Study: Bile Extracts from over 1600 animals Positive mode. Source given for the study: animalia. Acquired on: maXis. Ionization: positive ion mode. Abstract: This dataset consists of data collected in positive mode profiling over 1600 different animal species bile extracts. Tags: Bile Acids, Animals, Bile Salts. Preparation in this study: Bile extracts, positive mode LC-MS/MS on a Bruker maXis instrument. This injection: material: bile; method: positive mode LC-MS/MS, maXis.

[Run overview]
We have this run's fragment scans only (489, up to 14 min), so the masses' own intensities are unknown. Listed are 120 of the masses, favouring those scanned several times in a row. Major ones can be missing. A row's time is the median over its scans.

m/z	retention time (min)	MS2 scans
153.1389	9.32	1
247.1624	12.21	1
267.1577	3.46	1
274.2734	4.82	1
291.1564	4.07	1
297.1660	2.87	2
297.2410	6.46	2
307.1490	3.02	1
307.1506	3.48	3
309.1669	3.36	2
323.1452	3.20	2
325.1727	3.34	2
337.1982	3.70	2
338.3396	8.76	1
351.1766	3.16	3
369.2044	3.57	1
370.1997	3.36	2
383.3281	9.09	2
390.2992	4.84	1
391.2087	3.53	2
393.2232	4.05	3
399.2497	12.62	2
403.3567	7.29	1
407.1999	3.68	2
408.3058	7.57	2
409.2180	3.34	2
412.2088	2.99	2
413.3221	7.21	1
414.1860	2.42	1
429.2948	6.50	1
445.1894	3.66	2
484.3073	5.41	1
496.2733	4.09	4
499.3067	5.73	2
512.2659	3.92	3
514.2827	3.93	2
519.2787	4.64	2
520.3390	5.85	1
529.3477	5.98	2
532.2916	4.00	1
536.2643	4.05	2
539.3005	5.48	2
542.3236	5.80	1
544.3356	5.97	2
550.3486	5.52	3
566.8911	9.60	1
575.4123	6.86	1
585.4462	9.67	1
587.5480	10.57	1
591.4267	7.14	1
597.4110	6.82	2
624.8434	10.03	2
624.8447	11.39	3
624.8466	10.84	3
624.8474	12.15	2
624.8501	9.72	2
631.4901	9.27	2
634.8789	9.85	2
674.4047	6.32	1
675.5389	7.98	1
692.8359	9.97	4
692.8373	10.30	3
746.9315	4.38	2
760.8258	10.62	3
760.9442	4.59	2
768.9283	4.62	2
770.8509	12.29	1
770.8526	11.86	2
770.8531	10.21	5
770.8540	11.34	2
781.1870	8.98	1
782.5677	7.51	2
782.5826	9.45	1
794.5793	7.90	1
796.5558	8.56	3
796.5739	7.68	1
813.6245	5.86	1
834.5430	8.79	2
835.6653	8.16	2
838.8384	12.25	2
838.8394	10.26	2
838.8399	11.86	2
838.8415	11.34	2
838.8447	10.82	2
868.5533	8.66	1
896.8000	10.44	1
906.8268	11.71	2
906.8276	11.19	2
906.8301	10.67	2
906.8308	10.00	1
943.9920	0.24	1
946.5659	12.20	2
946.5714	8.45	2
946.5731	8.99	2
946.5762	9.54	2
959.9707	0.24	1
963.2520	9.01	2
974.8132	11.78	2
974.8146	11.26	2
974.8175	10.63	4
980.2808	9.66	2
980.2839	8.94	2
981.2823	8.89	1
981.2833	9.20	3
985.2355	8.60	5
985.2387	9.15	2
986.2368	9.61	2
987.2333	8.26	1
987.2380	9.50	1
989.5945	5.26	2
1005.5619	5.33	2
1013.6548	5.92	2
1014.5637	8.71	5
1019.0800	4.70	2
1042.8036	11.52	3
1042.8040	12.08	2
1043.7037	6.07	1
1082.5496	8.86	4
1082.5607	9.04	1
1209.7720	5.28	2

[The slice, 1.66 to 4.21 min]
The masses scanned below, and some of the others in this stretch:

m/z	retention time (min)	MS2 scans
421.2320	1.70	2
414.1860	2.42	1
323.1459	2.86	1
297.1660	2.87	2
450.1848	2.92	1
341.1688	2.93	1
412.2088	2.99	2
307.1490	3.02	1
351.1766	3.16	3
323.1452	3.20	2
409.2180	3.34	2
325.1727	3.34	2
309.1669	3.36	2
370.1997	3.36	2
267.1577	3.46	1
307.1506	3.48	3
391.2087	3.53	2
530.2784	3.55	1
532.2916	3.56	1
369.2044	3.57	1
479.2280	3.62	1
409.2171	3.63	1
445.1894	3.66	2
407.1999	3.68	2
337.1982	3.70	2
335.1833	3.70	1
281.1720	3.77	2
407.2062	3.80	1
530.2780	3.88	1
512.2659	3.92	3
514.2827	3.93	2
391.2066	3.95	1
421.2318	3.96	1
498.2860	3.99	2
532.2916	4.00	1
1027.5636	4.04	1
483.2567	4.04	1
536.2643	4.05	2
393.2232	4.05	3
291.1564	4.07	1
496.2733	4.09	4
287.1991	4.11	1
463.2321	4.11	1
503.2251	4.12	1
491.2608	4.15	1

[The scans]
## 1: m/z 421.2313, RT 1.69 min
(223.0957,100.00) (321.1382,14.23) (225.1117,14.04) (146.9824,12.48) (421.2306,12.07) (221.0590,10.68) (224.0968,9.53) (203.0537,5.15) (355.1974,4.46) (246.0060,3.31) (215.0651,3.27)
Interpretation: Composition C18H39NaO7P+; not identified further. This scan alone may not settle the call.

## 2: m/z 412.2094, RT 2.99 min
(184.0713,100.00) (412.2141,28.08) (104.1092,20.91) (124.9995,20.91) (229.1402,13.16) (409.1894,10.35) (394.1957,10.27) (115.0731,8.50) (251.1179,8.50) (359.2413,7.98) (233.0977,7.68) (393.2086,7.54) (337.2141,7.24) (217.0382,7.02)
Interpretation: Ion formula probably C17H35NO8P+. Confidence 0.61.
Peak formulas, by exact mass:
- m/z 124.9995 C2H6O4P+
- m/z 337.2141 C16H34O5P+ (CHNO3 lost)
- m/z 394.1957 C17H33NO7P+ (H2O lost)
Chance of each structure for C17H34NO8P [M+H]+:
- CCCCCC(=O)OC(COC(=O)CC)COP(=O)([O-])OCC[N+](C)(C)C, p=0.11
- CCCCC(=O)OC(COC(=O)CCC)COP(=O)([O-])OCC[N+](C)(C)C (in silico), p=0.04
- none of these, p=0.85

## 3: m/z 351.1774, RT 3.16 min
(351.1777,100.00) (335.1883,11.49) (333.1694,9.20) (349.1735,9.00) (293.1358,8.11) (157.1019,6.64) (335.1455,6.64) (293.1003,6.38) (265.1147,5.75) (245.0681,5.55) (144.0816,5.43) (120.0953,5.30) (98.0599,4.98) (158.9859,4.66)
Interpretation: Ion formula probably C17H28NaO6+. This ion alone may not settle the call.

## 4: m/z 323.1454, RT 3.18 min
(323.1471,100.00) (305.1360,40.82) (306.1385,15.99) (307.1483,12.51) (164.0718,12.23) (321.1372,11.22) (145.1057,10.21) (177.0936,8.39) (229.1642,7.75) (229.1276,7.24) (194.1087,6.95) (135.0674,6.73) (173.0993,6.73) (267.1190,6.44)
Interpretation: Mass differences fit H2O to 305.1360.

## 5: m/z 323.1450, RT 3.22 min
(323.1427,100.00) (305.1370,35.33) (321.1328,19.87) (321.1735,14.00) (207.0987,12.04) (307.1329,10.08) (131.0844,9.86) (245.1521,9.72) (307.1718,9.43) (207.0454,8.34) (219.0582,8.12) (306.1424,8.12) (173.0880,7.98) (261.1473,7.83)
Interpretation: Ion formula probably C15H24NaO6+. The call may need more than this one scan.

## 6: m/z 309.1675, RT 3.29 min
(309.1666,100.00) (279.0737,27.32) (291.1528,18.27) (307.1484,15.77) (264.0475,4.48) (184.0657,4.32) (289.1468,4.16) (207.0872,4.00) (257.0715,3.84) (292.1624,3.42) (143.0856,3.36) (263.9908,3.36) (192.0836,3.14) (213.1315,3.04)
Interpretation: Ion formula probably C15H26NaO5+. This scan alone may not settle the call.

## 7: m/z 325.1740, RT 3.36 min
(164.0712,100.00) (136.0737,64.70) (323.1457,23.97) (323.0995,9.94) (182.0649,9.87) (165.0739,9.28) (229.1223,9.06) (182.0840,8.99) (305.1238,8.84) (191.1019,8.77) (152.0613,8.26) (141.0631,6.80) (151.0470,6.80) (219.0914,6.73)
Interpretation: Ion formula probably C16H25N2O5+. The call may need more than this one scan. Confidence 0.60.
Peak formulas, by exact mass:
- m/z 164.0712 C9H10NO2+
- m/z 191.1019 C7H15N2O4+
- m/z 229.1223 C15H17O2+

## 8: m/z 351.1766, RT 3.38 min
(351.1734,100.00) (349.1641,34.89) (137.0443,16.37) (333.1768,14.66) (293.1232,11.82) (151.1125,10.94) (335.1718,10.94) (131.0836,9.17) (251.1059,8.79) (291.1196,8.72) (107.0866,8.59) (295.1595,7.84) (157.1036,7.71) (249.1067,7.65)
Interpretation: By mass alone: 107.0866 C8H11+.

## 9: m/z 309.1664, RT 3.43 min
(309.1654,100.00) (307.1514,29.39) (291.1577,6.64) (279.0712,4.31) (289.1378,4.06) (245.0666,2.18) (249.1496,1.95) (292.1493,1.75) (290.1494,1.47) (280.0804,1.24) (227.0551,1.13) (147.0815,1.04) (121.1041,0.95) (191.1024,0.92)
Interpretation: Ion formula probably C15H26NaO5+.

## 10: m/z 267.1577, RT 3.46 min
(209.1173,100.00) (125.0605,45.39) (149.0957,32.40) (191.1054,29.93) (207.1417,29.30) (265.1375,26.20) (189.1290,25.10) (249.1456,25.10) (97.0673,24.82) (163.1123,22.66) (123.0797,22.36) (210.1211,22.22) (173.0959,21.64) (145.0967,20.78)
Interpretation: Composition C15H23O4+; not identified further. Confidence 0.99.
Peak formulas, by exact mass:
- m/z 123.0797 C8H11O+
- m/z 125.0605 C7H9O2+
- m/z 149.0957 C10H13O+
- m/z 163.1123 C11H15O+
- m/z 173.0959 C12H13O+
- m/z 189.1290 C13H17O+ (C2H6O3 lost)
- m/z 191.1054 C12H15O2+ (C3H8O2 lost)
- m/z 209.1173 C12H17O3+ (C3H6O lost)

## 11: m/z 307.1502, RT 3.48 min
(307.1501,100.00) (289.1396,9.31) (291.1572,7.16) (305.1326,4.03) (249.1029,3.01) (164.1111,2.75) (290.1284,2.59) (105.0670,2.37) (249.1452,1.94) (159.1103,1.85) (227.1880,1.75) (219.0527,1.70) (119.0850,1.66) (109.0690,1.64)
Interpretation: Ion formula probably C15H24NaO5+. This scan alone may not settle the call.

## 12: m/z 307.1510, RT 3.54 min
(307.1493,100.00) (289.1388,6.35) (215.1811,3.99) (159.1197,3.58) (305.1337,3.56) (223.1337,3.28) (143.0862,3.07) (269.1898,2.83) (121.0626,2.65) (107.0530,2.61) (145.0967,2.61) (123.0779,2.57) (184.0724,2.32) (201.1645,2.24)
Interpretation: Mass differences fit H2O to 289.1388, C6H10O5 to 145.0967. By mass alone: 143.0862 C11H11+.

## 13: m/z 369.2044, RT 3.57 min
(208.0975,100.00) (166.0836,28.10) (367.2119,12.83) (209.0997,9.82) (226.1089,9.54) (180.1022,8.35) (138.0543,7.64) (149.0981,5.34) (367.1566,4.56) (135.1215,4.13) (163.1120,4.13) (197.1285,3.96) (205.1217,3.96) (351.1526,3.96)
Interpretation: Ion formula probably C21H30NaO4+. This ion alone may not settle the call. Some main peaks are unassigned, so the spectrum may be mixed.

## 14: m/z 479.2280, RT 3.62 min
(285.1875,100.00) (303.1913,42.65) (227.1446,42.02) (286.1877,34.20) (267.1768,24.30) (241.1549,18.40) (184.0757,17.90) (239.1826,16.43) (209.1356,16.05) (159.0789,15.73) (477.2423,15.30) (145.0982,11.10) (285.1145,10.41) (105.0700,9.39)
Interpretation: Ion formula probably C25H35O9+. This scan alone may not settle the call. Confidence 0.86.
Peak formulas, by exact mass:
- m/z 105.0700 C8H9+
- m/z 159.0789 C11H11O+
- m/z 227.1446 C16H19O+
- m/z 267.1768 C19H23O+
- m/z 285.1145 C17H17O4+
- m/z 285.1875 C19H25O2+

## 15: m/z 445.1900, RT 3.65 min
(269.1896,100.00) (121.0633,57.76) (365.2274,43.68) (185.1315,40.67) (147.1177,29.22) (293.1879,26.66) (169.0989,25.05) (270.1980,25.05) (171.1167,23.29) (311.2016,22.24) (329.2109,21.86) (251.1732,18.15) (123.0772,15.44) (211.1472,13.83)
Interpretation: Mass differences fit HPO3 to 365.2274.

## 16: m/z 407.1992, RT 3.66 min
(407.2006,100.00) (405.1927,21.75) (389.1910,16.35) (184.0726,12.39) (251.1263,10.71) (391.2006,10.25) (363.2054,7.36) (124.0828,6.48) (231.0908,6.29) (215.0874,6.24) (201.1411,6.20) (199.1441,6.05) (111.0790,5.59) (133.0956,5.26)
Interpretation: Mass differences fit H2O to 389.1910. By mass alone: 133.0956 C5H13N2O2+.

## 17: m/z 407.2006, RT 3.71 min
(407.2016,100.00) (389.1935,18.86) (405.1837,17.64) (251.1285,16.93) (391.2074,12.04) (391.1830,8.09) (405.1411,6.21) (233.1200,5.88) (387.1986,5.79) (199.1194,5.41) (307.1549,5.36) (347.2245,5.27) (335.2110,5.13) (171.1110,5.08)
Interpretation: Mass differences fit H2O to 389.1935.

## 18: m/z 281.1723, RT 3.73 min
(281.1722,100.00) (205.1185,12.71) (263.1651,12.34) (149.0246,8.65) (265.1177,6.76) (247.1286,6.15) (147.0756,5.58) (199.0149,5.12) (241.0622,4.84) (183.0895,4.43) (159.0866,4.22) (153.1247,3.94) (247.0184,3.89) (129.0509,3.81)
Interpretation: Not annotated.

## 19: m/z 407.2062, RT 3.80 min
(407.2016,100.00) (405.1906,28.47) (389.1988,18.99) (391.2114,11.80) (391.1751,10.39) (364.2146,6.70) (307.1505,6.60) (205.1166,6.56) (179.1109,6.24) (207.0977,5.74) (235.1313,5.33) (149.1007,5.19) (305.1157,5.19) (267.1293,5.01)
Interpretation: Ion formula probably C22H31O7+.

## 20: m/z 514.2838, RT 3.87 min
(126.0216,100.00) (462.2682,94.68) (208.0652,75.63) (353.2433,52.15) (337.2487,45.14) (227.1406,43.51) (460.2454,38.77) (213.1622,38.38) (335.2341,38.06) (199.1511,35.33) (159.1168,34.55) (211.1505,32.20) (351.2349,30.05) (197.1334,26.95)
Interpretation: C26H44NO7S+; most likely C26H43NO7S as [M+H]+. No structure assigned. Confidence 0.82.
Peak formulas, by exact mass:
- m/z 126.0216 C2H8NO3S+
- m/z 159.1168 C12H15+
- m/z 197.1334 C15H17+
- m/z 199.1511 C12H23S+
- m/z 208.0652 C7H14NO4S+
- m/z 211.1505 C13H23S+
- m/z 213.1622 C16H21+
- m/z 227.1406 C16H19O+
- m/z 335.2341 C24H31O+

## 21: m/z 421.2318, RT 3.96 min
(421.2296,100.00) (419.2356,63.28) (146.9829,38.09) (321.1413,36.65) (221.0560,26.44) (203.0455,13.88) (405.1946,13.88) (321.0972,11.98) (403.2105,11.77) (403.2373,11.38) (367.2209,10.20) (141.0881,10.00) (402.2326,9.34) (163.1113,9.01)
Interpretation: Ion formula probably C18H39NaO7P+.

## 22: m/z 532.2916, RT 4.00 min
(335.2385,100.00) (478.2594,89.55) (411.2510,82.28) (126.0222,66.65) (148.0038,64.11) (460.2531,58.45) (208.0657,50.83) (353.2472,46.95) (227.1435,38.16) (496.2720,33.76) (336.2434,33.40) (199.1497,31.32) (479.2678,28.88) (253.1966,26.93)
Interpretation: Ion formula probably C26H46NO8S+. Confidence 0.57.
Peak formulas, by exact mass:
- m/z 126.0222 C2H8NO3S+
- m/z 208.0657 C7H14NO4S+
- m/z 227.1435 C16H19O+
- m/z 460.2531 C26H38NO4S+
- m/z 478.2594 C26H40NO5S+ (3 H2O lost)
- m/z 479.2678 C23H43O8S+ (C3H3N lost)
- m/z 496.2720 C26H42NO6S+ (2 H2O lost)

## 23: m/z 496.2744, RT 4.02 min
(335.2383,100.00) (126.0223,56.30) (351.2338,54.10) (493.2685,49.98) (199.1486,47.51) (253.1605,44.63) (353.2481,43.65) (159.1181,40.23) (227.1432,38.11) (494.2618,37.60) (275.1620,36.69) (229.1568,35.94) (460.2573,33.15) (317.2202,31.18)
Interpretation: Ion formula probably C26H42NO6S+. Confidence 0.80.
Peak formulas, by exact mass:
- m/z 126.0223 C2H8NO3S+
- m/z 159.1181 C12H15+
- m/z 199.1486 C15H19+
- m/z 227.1432 C16H19O+
- m/z 229.1568 C16H21O+
- m/z 275.1620 C17H23O3+

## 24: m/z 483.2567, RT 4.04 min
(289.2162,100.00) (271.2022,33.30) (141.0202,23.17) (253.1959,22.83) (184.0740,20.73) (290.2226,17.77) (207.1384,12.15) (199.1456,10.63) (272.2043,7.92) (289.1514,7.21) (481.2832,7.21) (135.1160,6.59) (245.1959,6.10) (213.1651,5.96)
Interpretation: Ion formula probably C25H39O9+. Confidence 0.57.
Peak formulas, by exact mass:
- m/z 135.1160 C10H15+
- m/z 207.1384 C13H19O2+
- m/z 213.1651 C16H21+
- m/z 253.1959 C19H25+
- m/z 289.2162 C19H29O2+
Chance of each structure for C25H38O9 [M+H]+:
- 11-beta-hydroxyandrosterone-3-glucuronide, CC12CC(O)C3C(CCC4CC(OC5OC(C(=O)O)C(O)C(O)C5O)CCC43C)C1CCC2=O, p=0.40
- none of these, p=0.60

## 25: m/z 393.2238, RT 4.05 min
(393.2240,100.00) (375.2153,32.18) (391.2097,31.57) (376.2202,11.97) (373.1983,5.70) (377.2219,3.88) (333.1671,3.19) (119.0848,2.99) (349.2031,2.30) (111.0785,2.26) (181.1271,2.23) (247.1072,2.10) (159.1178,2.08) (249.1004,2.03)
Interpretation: Ion formula probably C20H34NaO6+. Confidence 0.66.
Peak formulas, by exact mass:
- m/z 111.0785 C5H12NaO+
- m/z 119.0848 C9H11+
- m/z 159.1178 C12H15+
- m/z 333.1671 C17H26NaO5+ (C3H8O lost)
- m/z 375.2153 C20H32NaO5+ (H2O lost)
- m/z 393.2240 C20H34NaO6+ (precursor)
Chance of each structure for C20H34O6 [M+Na]+:
- 6-keto-PGF1a, CCCCCC(O)C=CC1C(O)CC(O)C1CC(=O)CCCCC(=O)O, p=0.08
- TXB2, CCCCCC(O)C=CC1OC(O)CC(O)C1CC=CCCCC(=O)O, p=0.03
- none of these, p=0.89

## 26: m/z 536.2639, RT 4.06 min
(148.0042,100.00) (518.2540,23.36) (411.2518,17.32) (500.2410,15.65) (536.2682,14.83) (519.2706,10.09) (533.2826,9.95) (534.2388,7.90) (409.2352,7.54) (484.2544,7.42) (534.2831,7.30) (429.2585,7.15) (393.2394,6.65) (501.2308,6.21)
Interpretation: C26H43NNaO7S+; most likely C26H43NO7S as [M+Na]+. No structure assigned. Confidence 0.88.
Peak formulas, by exact mass:
- m/z 429.2585 C24H38NaO5+
- m/z 518.2540 C26H41NNaO6S+ (H2O lost)
- m/z 536.2682 C26H43NNaO7S+ (precursor)

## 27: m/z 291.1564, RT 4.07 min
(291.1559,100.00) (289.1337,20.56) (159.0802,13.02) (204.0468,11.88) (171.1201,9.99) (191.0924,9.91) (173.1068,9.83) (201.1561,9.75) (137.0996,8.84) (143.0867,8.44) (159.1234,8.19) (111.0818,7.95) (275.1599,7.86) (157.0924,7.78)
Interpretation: Ion formula probably C15H24NaO4+. This ion alone may not settle the call.

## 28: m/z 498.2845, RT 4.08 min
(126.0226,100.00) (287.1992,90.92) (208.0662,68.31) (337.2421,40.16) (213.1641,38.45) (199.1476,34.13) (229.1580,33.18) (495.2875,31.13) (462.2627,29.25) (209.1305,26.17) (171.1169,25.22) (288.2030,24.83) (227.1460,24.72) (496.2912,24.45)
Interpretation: C26H44NO6S+; most likely C26H43NO6S as [M+H]+. No structure assigned. Confidence 0.73. Class: Steroids and steroid derivatives.
Peak formulas, by exact mass:
- m/z 126.0226 C2H8NO3S+
- m/z 171.1169 C13H15+
- m/z 199.1476 C15H19+
- m/z 209.1305 C16H17+
- m/z 213.1641 C16H21+
- m/z 227.1460 C13H23OS+
- m/z 229.1580 C16H21O+
- m/z 287.1992 C19H27O2+
- m/z 337.2421 C17H37O4S+
- m/z 462.2627 C26H40NO4S+ (2 H2O lost)

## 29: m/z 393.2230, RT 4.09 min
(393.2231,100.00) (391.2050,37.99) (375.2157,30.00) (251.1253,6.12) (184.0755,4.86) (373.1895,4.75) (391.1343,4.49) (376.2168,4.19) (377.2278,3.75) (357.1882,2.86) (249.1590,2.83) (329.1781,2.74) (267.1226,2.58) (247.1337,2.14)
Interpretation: Ion formula probably C20H34NaO6+.

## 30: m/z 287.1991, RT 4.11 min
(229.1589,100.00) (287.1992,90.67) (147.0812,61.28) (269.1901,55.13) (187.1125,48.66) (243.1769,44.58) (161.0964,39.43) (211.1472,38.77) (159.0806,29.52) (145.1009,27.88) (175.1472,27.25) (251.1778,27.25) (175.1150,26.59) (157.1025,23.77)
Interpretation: Composition C19H27O2+; not identified further. Confidence 0.99.
Peak formulas, by exact mass:
- m/z 145.1009 C11H13+
- m/z 147.0812 C10H11O+
- m/z 157.1025 C12H13+
- m/z 159.0806 C11H11O+
- m/z 161.0964 C11H13O+
- m/z 175.1472 C13H19+
- m/z 187.1125 C13H15O+
- m/z 211.1472 C16H19+ (C3H8O2 lost)
- m/z 229.1589 C16H21O+ (C3H6O lost)
- m/z 251.1778 C19H23+ (2 H2O lost)
- m/z 269.1901 C19H25O+ (H2O lost)
- m/z 287.1992 C19H27O2+ (precursor)

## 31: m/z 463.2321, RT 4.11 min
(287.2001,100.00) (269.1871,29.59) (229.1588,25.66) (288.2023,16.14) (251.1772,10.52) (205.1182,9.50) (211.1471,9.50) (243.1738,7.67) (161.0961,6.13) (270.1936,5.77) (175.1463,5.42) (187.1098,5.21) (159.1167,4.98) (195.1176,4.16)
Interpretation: Ion formula probably C25H35O8+. Confidence 0.86.
Peak formulas, by exact mass:
- m/z 159.1167 C12H15+
- m/z 161.0961 C11H13O+
- m/z 175.1463 C13H19+
- m/z 187.1098 C13H15O+
- m/z 195.1176 C15H15+
- m/z 211.1471 C16H19+
- m/z 229.1588 C16H21O+
- m/z 243.1738 C17H23O+
- m/z 251.1772 C19H23+
- m/z 269.1871 C19H25O+
- m/z 287.2001 C19H27O2+
Chance of each structure for C25H34O8 [M+H]+:
- 6-dehydrotestosterone 17-glucosiduronic acid, CC12CCC(=O)C=C1C=CC1C2CCC2(C)C(OC3OC(C(=O)O)C(O)C(O)C3O)CCC12, p=0.07
- CC12CCC3C(CC=C4C=C(OC5OC(C(=O)O)C(O)C(O)C5O)CCC43C)C1CCC2=O, p=0.06
- none of these, p=0.87

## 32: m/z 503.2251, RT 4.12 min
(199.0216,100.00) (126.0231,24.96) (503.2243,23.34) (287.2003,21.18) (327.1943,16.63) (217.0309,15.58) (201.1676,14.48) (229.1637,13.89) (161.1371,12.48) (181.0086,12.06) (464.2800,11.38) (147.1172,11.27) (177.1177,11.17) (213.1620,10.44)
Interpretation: Ion formula probably C25H36NaO9+. Confidence 0.54.
Peak formulas, by exact mass:
- m/z 147.1172 C11H15+
- m/z 217.0309 C6H10NaO7+
- m/z 503.2243 C25H36NaO9+ (precursor)

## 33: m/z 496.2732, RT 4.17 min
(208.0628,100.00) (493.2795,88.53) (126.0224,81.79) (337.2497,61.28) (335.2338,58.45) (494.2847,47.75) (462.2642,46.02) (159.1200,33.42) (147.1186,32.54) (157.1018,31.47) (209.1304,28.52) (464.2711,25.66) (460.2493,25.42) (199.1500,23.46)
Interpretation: C26H42NO6S+; most likely C26H43NO7S as [M+H-H2O]+. No structure assigned. Confidence 0.73. Class: Steroids and steroid derivatives.
Peak formulas, by exact mass:
- m/z 126.0224 C2H8NO3S+
- m/z 147.1186 C8H19S+
- m/z 157.1018 C12H13+
- m/z 159.1200 C9H19S+
- m/z 199.1500 C12H23S+
- m/z 208.0628 C7H14NO4S+
- m/z 209.1304 C16H17+
- m/z 335.2338 C24H31O+
- m/z 337.2497 C24H33O+
- m/z 460.2493 C26H38NO4S+ (2 H2O lost)
Chance of each structure:
- CC(CCC(=O)NCCS(=O)(=O)O)C1CCC2C3=CCC4CC(O)CCC4(C)C3=CC(O)C21C as [M+H]+ (in silico), p=0.10
- CC(CCC(=O)NCCS(=O)(=O)O)C1CCC2C3C(O)CC4CC(=O)CCC4(C)C3CC(O)C12C as [M+H-H2O]+, p=0.09
- none of these, p=0.81

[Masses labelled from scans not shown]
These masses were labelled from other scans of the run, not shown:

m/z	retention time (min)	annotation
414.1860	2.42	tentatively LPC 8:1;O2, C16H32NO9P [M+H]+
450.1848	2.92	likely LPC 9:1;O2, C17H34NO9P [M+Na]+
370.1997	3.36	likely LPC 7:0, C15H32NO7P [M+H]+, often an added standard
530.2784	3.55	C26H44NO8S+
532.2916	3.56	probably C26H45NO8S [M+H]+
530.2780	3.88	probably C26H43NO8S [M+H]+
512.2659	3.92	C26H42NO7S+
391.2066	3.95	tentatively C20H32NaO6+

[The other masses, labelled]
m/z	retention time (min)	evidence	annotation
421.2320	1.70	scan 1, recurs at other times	probably C18H39NaO7P+ (perhaps background, or a peak's tail)
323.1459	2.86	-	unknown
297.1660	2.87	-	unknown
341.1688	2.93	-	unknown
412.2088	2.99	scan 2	tentatively C17H35NO8P+
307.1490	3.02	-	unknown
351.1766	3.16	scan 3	tentatively C17H28NaO6+
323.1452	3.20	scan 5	tentatively C15H24NaO6+
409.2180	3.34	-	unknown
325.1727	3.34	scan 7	tentatively C16H25N2O5+
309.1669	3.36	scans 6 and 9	tentatively C15H26NaO5+
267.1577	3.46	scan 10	C15H23O4+
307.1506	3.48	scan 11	tentatively C15H24NaO5+
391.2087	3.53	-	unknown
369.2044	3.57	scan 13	tentatively C21H30NaO4+ (the spectrum may be mixed)
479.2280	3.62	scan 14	tentatively C25H35O9+
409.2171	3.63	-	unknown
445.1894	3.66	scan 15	unknown
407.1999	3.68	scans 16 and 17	unknown
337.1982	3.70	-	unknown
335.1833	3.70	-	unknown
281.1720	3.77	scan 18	unknown
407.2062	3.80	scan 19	tentatively C22H31O7+
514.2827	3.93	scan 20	probably C26H43NO7S [M+H]+
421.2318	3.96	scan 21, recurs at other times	tentatively C18H39NaO7P+ (perhaps background, or a peak's tail)
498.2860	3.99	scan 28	probably C26H43NO6S [M+H]+
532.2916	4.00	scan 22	tentatively C26H46NO8S+
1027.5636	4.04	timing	probably [2M+H]+ of the molecule that gives 536.2643 (C26H43NO7S)
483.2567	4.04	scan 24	tentatively C25H39O9+
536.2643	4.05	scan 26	probably C26H43NO7S [M+Na]+
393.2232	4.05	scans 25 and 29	tentatively C20H34NaO6+
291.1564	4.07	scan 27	tentatively C15H24NaO4+
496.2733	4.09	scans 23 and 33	probably C26H43NO7S [M+H-H2O]+
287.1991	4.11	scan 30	C19H27O2+
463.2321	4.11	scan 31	tentatively C25H35O8+
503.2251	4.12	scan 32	tentatively C25H36NaO9+
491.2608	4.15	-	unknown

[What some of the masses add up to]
- At 4.05 min, 2 masses probably come from one molecule, C26H43NO7S: 536.2643 [M+Na]+ and 1027.5636 [2M+H]+.